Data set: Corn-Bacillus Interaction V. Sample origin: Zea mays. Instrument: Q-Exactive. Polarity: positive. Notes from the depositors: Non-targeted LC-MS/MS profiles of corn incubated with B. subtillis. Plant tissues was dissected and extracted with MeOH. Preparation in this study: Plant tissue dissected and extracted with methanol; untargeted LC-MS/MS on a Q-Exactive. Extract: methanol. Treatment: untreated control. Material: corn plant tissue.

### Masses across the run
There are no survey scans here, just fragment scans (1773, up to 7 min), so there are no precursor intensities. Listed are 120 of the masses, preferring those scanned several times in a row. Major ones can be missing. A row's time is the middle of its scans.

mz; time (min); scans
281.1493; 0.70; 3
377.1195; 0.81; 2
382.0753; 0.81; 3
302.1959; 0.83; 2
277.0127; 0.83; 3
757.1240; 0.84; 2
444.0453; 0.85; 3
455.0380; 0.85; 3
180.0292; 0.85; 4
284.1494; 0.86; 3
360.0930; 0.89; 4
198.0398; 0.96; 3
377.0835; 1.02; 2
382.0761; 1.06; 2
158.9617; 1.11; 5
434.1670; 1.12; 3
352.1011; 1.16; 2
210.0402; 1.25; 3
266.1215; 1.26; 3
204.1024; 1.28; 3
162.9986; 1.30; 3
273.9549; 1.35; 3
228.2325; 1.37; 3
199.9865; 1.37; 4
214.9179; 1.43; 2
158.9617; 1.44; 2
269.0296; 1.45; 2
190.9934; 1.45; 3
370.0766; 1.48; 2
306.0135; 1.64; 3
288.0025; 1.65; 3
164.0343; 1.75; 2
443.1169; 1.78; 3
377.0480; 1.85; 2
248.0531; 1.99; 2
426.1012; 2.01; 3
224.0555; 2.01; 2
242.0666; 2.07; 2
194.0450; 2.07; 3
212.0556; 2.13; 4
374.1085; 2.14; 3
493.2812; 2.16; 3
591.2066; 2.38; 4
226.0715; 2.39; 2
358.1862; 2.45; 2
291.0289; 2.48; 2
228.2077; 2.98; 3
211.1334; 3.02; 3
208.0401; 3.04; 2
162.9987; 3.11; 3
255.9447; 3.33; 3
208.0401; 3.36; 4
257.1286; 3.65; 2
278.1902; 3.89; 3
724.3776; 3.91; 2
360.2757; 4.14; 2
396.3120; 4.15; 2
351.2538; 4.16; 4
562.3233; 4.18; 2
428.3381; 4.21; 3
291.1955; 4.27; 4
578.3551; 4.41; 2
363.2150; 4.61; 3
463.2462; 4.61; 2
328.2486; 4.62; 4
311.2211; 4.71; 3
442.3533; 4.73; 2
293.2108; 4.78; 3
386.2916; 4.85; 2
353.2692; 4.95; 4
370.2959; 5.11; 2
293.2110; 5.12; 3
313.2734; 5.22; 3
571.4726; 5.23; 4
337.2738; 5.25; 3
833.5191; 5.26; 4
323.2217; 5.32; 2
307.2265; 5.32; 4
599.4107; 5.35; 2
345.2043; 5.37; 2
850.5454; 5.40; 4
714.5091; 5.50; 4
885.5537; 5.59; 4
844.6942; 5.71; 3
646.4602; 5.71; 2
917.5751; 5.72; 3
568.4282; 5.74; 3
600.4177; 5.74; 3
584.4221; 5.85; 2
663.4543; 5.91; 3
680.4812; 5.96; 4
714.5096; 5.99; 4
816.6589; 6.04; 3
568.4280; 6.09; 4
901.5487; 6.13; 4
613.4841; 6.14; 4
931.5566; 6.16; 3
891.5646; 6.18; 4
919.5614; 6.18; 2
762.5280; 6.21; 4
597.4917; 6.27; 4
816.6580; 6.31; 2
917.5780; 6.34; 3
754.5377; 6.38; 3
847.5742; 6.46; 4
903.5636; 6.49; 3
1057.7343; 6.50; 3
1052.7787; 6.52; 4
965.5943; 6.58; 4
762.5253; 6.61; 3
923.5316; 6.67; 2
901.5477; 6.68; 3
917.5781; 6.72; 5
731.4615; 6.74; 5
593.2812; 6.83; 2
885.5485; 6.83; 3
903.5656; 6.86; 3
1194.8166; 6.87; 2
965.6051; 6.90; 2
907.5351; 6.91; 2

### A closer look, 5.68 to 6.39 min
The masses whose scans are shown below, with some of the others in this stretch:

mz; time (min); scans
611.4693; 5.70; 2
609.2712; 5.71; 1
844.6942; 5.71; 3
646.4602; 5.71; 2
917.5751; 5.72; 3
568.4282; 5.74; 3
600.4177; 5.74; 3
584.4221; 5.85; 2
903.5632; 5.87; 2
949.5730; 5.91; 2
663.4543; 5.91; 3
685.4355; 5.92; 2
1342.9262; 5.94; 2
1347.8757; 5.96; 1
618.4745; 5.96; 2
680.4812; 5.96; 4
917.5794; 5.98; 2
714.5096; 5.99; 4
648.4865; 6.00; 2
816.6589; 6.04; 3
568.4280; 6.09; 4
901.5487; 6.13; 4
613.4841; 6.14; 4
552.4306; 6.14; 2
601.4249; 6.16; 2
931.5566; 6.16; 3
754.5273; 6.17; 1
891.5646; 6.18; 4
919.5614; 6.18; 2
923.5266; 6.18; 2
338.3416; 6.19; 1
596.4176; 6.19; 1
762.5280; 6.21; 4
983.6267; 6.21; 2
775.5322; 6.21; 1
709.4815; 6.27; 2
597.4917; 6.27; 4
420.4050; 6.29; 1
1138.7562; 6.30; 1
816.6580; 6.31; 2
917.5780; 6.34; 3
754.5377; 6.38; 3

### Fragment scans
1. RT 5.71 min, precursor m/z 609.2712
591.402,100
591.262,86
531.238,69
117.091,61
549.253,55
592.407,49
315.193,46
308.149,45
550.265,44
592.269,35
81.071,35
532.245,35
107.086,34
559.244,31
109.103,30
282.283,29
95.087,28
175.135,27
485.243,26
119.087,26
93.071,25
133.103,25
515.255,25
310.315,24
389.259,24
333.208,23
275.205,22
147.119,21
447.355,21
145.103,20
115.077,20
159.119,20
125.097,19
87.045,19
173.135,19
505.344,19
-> Best ion formula, uncertain: C35H37N4O6+.
Annotated peaks:
- m/z 81.071 C6H9+
- m/z 87.045 C4H7O2+
- m/z 93.071 C7H9+
- m/z 95.087 C7H11+
- m/z 107.086 C8H11+
- m/z 117.091 C6H13O2+
- m/z 125.097 C8H13O+
- m/z 175.135 C12H17N+•
- m/z 308.149 C16H22NO5+
- m/z 315.193 C15H27N2O5+
- m/z 515.255 C31H35N2O5+ loss of C4H2N2O
- m/z 531.238 C33H31N4O3+ loss of C2H6O3
- m/z 532.245 C30H34N3O6+ loss of C5H3N
- m/z 549.253 C33H33N4O4+ loss of C2H4O2
- m/z 591.262 C35H35N4O5+ loss of H2O
- m/z 592.269 C35H36N4O5+•

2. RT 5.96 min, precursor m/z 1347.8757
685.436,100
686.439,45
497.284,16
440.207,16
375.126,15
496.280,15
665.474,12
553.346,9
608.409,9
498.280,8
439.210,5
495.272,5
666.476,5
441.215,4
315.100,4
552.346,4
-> Composition C84H126NaO8P2+; not identified further. This ion alone may not settle the call. Much of the strong signal is not assigned to this ion.

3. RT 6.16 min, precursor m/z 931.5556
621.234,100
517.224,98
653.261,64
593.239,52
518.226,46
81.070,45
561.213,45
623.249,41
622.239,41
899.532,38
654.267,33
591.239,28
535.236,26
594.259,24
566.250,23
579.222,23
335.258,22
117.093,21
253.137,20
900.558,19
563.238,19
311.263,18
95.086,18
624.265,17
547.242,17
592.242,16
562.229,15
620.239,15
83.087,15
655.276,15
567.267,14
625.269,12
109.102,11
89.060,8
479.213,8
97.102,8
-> Precursor loses CH4O to 899.532. Low-mass fragments fit 109.102 C8H13+, 95.086 C7H11+, 89.060 C4H9O2+, 81.070 C6H9+.

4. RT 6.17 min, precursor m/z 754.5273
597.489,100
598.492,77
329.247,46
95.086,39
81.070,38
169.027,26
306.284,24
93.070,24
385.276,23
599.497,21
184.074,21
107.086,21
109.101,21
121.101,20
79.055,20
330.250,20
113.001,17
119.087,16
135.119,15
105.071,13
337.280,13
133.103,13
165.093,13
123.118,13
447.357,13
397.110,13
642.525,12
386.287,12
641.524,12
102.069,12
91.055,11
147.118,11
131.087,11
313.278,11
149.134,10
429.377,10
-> Low-mass fragments fit 121.101 C9H13+, 109.101 C8H13+, 107.086 C8H11+, 95.086 C7H11+, 93.070 C7H9+, 91.055 C7H7+, 81.070 C6H9+, 79.055 C6H7+.

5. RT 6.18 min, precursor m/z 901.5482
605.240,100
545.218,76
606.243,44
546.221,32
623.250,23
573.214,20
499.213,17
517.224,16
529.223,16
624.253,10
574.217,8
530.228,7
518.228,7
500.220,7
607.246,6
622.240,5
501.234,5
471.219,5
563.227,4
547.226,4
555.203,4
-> C55H73N4O7+; most likely C55H72N4O7 as [M+H]+. No structure assigned.
Annotated peaks:
- m/z 501.234 C25H33N4O7+
- m/z 545.218 C33H29N4O4+
- m/z 563.227 C33H31N4O5+
- m/z 573.214 C34H29N4O5+
- m/z 605.240 C35H33N4O6+
- m/z 623.250 C35H35N4O7+

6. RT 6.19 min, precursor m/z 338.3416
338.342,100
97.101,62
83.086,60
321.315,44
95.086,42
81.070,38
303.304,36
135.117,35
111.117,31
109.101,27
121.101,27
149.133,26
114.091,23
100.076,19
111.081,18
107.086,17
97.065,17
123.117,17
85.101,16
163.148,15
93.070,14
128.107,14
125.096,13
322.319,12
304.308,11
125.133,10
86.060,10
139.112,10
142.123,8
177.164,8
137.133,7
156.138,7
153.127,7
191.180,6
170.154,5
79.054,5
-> C22H44NO+; most likely C22H43NO as [M+H]+. No structure assigned. Likely class: Fatty Acyls.
Annotated peaks:
- m/z 79.054 C6H7+
- m/z 81.070 C6H9+
- m/z 83.086 C6H11+
- m/z 85.101 C6H13+
- m/z 86.060 C4H8NO+
- m/z 93.070 C7H9+
- m/z 95.086 C7H11+
- m/z 97.065 C6H9O+
- m/z 97.101 C7H13+
- m/z 100.076 C5H10NO+
- m/z 107.086 C8H11+
- m/z 109.101 C8H13+
- m/z 111.081 C7H11O+
- m/z 111.117 C8H15+
- m/z 114.091 C6H12NO+
- m/z 121.101 C9H13+
- m/z 123.117 C9H15+
- m/z 125.096 C8H13O+
- m/z 125.133 C9H17+
- m/z 128.107 C7H14NO+
- m/z 135.117 C10H15+
- m/z 137.133 C10H17+
- m/z 139.112 C9H15O+ loss of C13H29N
- m/z 142.123 C8H16NO+ loss of C14H28
- m/z 149.133 C11H17+
- m/z 153.127 C10H17O+ loss of C12H27N
- m/z 156.138 C9H18NO+ loss of C13H26
- m/z 163.148 C12H19+
- m/z 170.154 C10H20NO+ loss of C12H24
- m/z 177.164 C13H21+
- m/z 303.304 C22H39+ loss of H2O + NH3
- m/z 321.315 C22H41O+ loss of NH3
- m/z 338.342 precursor

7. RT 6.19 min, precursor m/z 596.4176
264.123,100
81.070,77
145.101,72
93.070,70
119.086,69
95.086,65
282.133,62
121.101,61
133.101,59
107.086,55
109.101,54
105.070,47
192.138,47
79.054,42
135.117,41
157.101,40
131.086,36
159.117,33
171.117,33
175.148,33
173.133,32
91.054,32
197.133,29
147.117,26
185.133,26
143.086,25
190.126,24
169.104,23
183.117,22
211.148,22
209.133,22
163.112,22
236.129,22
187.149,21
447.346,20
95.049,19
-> Candidate ion formulas, none certain: C33H58NO8+ 0.59. Under C33H58NO8+: fragment formulas: 447.346 C28H47O4+, 282.133 C14H20NO5+, 264.123 C14H18NO4+, 236.129 C13H18NO3+, 211.148 C16H19+, 209.133 C16H17+, 197.133 C15H17+, 192.138 C12H18NO+, 187.149 C14H19+, 185.133 C14H17+, 183.117 C14H15+, 175.148 C13H19+, 173.133 C13H17+, 171.117 C13H15+, 163.112 C11H15O+, 159.117 C12H15+, 157.101 C12H13+, 147.117 C11H15+, 145.101 C11H13+, 143.086 C11H11+, 135.117 C10H15+, 133.101 C10H13+, 131.086 C10H11+, 121.101 C9H13+, 119.086 C9H11+, 109.101 C8H13+, 107.086 C8H11+, 105.070 C8H9+, 95.086 C7H11+, 95.049 C6H7O+, 93.070 C7H9+, 91.054 C7H7+, 81.070 C6H9+, 79.054 C6H7+.

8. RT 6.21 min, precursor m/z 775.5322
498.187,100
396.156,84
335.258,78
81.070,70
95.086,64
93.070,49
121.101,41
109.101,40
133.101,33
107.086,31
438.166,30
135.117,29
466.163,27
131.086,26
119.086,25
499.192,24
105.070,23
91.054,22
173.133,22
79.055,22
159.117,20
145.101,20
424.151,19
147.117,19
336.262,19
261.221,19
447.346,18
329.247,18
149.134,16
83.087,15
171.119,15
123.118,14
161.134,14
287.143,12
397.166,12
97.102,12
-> Low-mass fragments fit 173.133 C13H17+, 159.117 C12H15+, 147.117 C11H15+, 145.101 C11H13+, 135.117 C10H15+, 133.101 C10H13+, 131.086 C10H11+, 121.101 C9H13+, 119.086 C9H11+, 109.101 C8H13+, 107.086 C8H11+, 105.070 C8H9+, 95.086 C7H11+, 93.070 C7H9+, 91.054 C7H7+, 81.070 C6H9+, 79.055 C6H7+.

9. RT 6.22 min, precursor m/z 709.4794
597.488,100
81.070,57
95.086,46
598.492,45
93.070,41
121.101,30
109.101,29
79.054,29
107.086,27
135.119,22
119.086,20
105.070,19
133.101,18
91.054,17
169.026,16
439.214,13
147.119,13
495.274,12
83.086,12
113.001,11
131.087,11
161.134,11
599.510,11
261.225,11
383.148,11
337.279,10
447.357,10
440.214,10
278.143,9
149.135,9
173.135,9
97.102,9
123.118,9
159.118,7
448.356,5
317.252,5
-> C40H70O8P+; most likely C40H69O8P as [M+H]+. No structure assigned.
Annotated peaks:
- m/z 79.054 C6H7+
- m/z 81.070 C6H9+
- m/z 83.086 C6H11+
- m/z 91.054 C7H7+
- m/z 93.070 C7H9+
- m/z 95.086 C7H11+
- m/z 97.102 C7H13+
- m/z 105.070 C8H9+
- m/z 107.086 C8H11+
- m/z 109.101 C8H13+
- m/z 119.086 C9H11+
- m/z 121.101 C9H13+
- m/z 133.101 C10H13+
- m/z 159.118 C12H15+
- m/z 169.026 C4H10O5P+
- m/z 597.488 C39H65O4+ loss of CH5O4P
Possible structures for C40H69O8P [M+H]+ (probability):
- CCC=CCC=CCC=CCCCCCCCC(=O)OC(COC(=O)CCCCCCCC=CCC=CCCCCC)COP(=O)(O)OC (19%)
- not listed (81%)

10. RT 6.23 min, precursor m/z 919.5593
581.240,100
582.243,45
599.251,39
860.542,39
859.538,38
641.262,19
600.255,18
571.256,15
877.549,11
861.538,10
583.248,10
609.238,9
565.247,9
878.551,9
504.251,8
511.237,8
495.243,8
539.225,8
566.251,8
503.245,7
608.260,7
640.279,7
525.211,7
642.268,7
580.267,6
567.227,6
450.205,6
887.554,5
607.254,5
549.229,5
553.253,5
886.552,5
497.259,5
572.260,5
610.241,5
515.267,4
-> Best ion formula, uncertain: C55H75N4O8+. This ion alone may not settle the call.
Annotated peaks:
- m/z 495.243 C35H31N2O+
- m/z 549.229 C35H33O6+
- m/z 553.253 C30H37N2O8+
- m/z 565.247 C33H33N4O5+
- m/z 566.251 C30H36N3O8+
- m/z 567.227 C32H31N4O6+
- m/z 571.256 C32H35N4O6+
- m/z 581.240 C33H33N4O6+
- m/z 599.251 C33H35N4O7+
- m/z 607.254 C35H35N4O6+
- m/z 609.238 C34H33N4O7+
- m/z 641.262 C35H37N4O8+
- m/z 859.538 C53H71N4O6+ loss of C2H4O2
- m/z 860.542 C53H72N4O6+•
- m/z 861.538 C54H73N2O7+ loss of CH2N2O
- m/z 877.549 C53H73N4O7+ loss of C2H2O

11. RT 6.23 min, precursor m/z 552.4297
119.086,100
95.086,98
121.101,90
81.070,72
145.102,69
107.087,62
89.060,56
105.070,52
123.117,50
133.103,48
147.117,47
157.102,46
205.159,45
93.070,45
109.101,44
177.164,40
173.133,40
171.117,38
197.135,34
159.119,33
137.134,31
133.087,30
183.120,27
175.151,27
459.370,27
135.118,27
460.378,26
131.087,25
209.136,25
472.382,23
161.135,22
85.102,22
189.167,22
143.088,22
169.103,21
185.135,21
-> Low-mass fragments fit 173.133 C13H17+, 171.117 C13H15+, 157.102 C12H13+, 147.117 C11H15+, 145.102 C11H13+, 123.117 C9H15+, 121.101 C9H13+, 119.086 C9H11+, 109.101 C8H13+, 105.070 C8H9+, 95.086 C7H11+, 93.070 C7H9+, 89.060 C4H9O2+, 81.070 C6H9+.

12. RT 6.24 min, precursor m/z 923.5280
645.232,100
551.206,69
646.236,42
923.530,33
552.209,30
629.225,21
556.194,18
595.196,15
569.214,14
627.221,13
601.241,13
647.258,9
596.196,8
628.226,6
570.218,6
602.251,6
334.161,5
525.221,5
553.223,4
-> Best ion formula, uncertain: C55H72N4NaO7+. This ion alone may not settle the call.
Annotated peaks:
- m/z 595.196 C34H28N4NaO5+
- m/z 601.241 C34H34N4NaO5+
- m/z 627.221 C35H32N4NaO6+
- m/z 923.530 precursor

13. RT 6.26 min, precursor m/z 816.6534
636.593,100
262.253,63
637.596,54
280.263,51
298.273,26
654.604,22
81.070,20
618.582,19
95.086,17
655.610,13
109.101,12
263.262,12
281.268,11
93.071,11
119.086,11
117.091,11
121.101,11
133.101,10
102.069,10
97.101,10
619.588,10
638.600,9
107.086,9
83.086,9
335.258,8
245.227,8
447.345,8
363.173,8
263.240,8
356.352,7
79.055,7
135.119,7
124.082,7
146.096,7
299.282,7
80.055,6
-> A weak lead: HexCer 40:1;O4, C46H89NO10, [M+H]+. A better scan would help confirm this.
Annotated peaks:
- m/z 79.055 C6H7+
- m/z 81.070 C6H9+
- m/z 83.086 C6H11+
- m/z 93.071 C7H9+
- m/z 95.086 C7H11+
- m/z 97.101 C7H13+
- m/z 107.086 C8H11+
- m/z 109.101 C8H13+
- m/z 117.091 C6H13O2+
- m/z 119.086 C9H11+
- m/z 121.101 C9H13+
- m/z 133.101 C10H13+
- m/z 245.227 C18H29+
- m/z 262.253 C18H32N+
- m/z 280.263 C18H34NO+
- m/z 298.273 C18H36NO2+
- m/z 335.258 C21H35O3+
- m/z 356.352 C22H46NO2+
- m/z 447.345 C28H47O4+
- m/z 618.582 C40H76NO3+ loss of C6H14O7
- m/z 636.593 C40H78NO4+ loss of C6H12O6
- m/z 654.604 C40H80NO5+ loss of C6H10O5

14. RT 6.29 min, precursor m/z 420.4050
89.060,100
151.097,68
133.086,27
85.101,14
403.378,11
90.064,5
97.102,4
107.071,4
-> [M+NH4]+ of C24H50O4; a weak lead is 2-[2-(2-octadecoxyethoxy)ethoxy]ethanol, CCCCCCCCCCCCCCCCCCOCCOCCOCCO or something close to it.
Annotated peaks:
- m/z 85.101 C6H13+
- m/z 97.102 C7H13+
- m/z 107.071 C4H11O3+
- m/z 151.097 C6H15O4+
- m/z 403.378 C24H51O4+ loss of NH3

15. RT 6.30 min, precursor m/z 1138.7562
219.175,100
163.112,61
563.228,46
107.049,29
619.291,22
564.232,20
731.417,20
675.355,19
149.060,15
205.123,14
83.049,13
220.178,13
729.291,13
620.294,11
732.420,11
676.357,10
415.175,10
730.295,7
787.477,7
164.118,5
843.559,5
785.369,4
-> Best ion formula, uncertain: C69H104NO12+.
Annotated peaks:
- m/z 83.049 C5H7O+
- m/z 107.049 C7H7O+
- m/z 149.060 C9H9O2+
- m/z 163.112 C11H15O+
- m/z 205.123 C13H17O2+
- m/z 219.175 C15H23O+
- m/z 415.175 C23H27O7+
- m/z 675.355 C40H51O9+
- m/z 729.291 C41H45O12+
- m/z 731.417 C44H59O9+
- m/z 732.420 C44H60O9+•
- m/z 787.477 C48H67O9+
Possible structures for C69H100O12 [M+NH4]+ (probability):
- CC(C)(C)c1cc(CCC(=O)OC(OC(=O)CCc2cc(C(C)(C)C)c(O)c(C(C)(C)C)c2)(OC(=O)CCc2cc(C(C)(C)C)c(O)c(C(C)(C)C)c2)OC(=O)CCc2cc(C(C)(C)C)c(O)c(C(C)(C)C)c2)cc(C(C)(C)C)c1O (11%)
- CC(C)(C)c1cc(CCC(=O)OCC(COC(=O)CCc2cc(C(C)(C)C)c(O)c(C(C)(C)C)c2)(COC(=O)CCc2cc(C(C)(C)C)c(O)c(C(C)(C)C)c2)COC(=O)CCc2cc(C(C)(C)C)c(O)c(C(C)(C)C)c2)ccc1O (9%)
- not listed (80%)

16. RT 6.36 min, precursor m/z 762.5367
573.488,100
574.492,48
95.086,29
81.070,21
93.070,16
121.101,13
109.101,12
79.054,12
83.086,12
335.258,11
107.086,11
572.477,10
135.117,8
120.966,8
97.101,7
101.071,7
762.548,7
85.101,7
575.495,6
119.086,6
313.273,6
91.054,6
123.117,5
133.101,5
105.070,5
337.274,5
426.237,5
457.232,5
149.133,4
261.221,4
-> Low-mass fragments fit 135.117 C10H15+, 133.101 C10H13+, 123.117 C9H15+, 121.101 C9H13+, 119.086 C9H11+, 109.101 C8H13+, 107.086 C8H11+, 105.070 C8H9+, 101.071 C4H9N2O+, 97.101 C7H13+, 95.086 C7H11+, 93.070 C7H9+, 91.054 C7H7+, 85.101 C6H13+, 83.086 C6H11+, 81.070 C6H9+, 79.054 C6H7+.

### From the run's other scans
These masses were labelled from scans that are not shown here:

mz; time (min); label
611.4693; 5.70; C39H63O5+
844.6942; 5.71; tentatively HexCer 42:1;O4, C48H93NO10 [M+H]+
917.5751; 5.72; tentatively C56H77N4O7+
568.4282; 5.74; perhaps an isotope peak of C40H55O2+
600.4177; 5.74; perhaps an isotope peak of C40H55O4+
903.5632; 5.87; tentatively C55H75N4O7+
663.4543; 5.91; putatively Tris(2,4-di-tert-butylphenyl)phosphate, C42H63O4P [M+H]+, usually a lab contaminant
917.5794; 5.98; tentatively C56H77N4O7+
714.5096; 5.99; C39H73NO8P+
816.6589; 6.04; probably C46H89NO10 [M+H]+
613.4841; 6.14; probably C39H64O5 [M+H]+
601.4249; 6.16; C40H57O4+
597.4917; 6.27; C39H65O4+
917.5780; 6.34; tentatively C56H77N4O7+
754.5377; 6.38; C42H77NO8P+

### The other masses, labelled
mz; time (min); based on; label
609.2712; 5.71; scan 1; tentatively C35H37N4O6+
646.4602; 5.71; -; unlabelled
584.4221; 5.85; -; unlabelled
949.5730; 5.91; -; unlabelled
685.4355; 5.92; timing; probably [M+Na]+ of the molecule that gives 663.4543 (putatively Tris(2,4-di-tert-butylphenyl)phosphate), usually a lab contaminant
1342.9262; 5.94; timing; probably [2M+NH4]+ of the molecule that gives 663.4543 (putatively Tris(2,4-di-tert-butylphenyl)phosphate), usually a lab contaminant
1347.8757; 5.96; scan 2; probably C84H126NaO8P2+ (the spectrum may be mixed)
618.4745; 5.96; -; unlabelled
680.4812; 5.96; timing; probably [M+NH4]+ of the molecule that gives 663.4543 (putatively Tris(2,4-di-tert-butylphenyl)phosphate), usually a lab contaminant
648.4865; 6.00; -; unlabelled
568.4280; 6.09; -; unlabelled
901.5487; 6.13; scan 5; probably C55H72N4O7 [M+H]+
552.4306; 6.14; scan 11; unlabelled
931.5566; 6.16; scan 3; unlabelled
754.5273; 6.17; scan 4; unlabelled
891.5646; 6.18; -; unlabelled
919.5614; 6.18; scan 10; tentatively C55H75N4O8+
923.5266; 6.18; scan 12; tentatively C55H72N4NaO7+
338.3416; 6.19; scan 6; probably C22H43NO [M+H]+
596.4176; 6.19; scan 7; unlabelled
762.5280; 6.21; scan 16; unlabelled
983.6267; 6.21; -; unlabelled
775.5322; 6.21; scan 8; unlabelled
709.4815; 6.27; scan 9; probably C40H69O8P [M+H]+
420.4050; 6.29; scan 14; tentatively 2-[2-(2-octadecoxyethoxy)ethoxy]ethanol or an isomer, C24H50O4 [M+NH4]+, usually a lab contaminant
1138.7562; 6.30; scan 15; tentatively C69H104NO12+
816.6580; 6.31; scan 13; tentatively HexCer 40:1;O4, C46H89NO10 [M+H]+

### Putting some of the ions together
- At 5.91 min, 4 masses probably come from one molecule, putatively Tris(2,4-di-tert-butylphenyl)phosphate (C42H63O4P), usually a lab contaminant: 663.4543 [M+H]+, 685.4355 [M+Na]+, 680.4812 [M+NH4]+ and 1342.9262 [2M+NH4]+.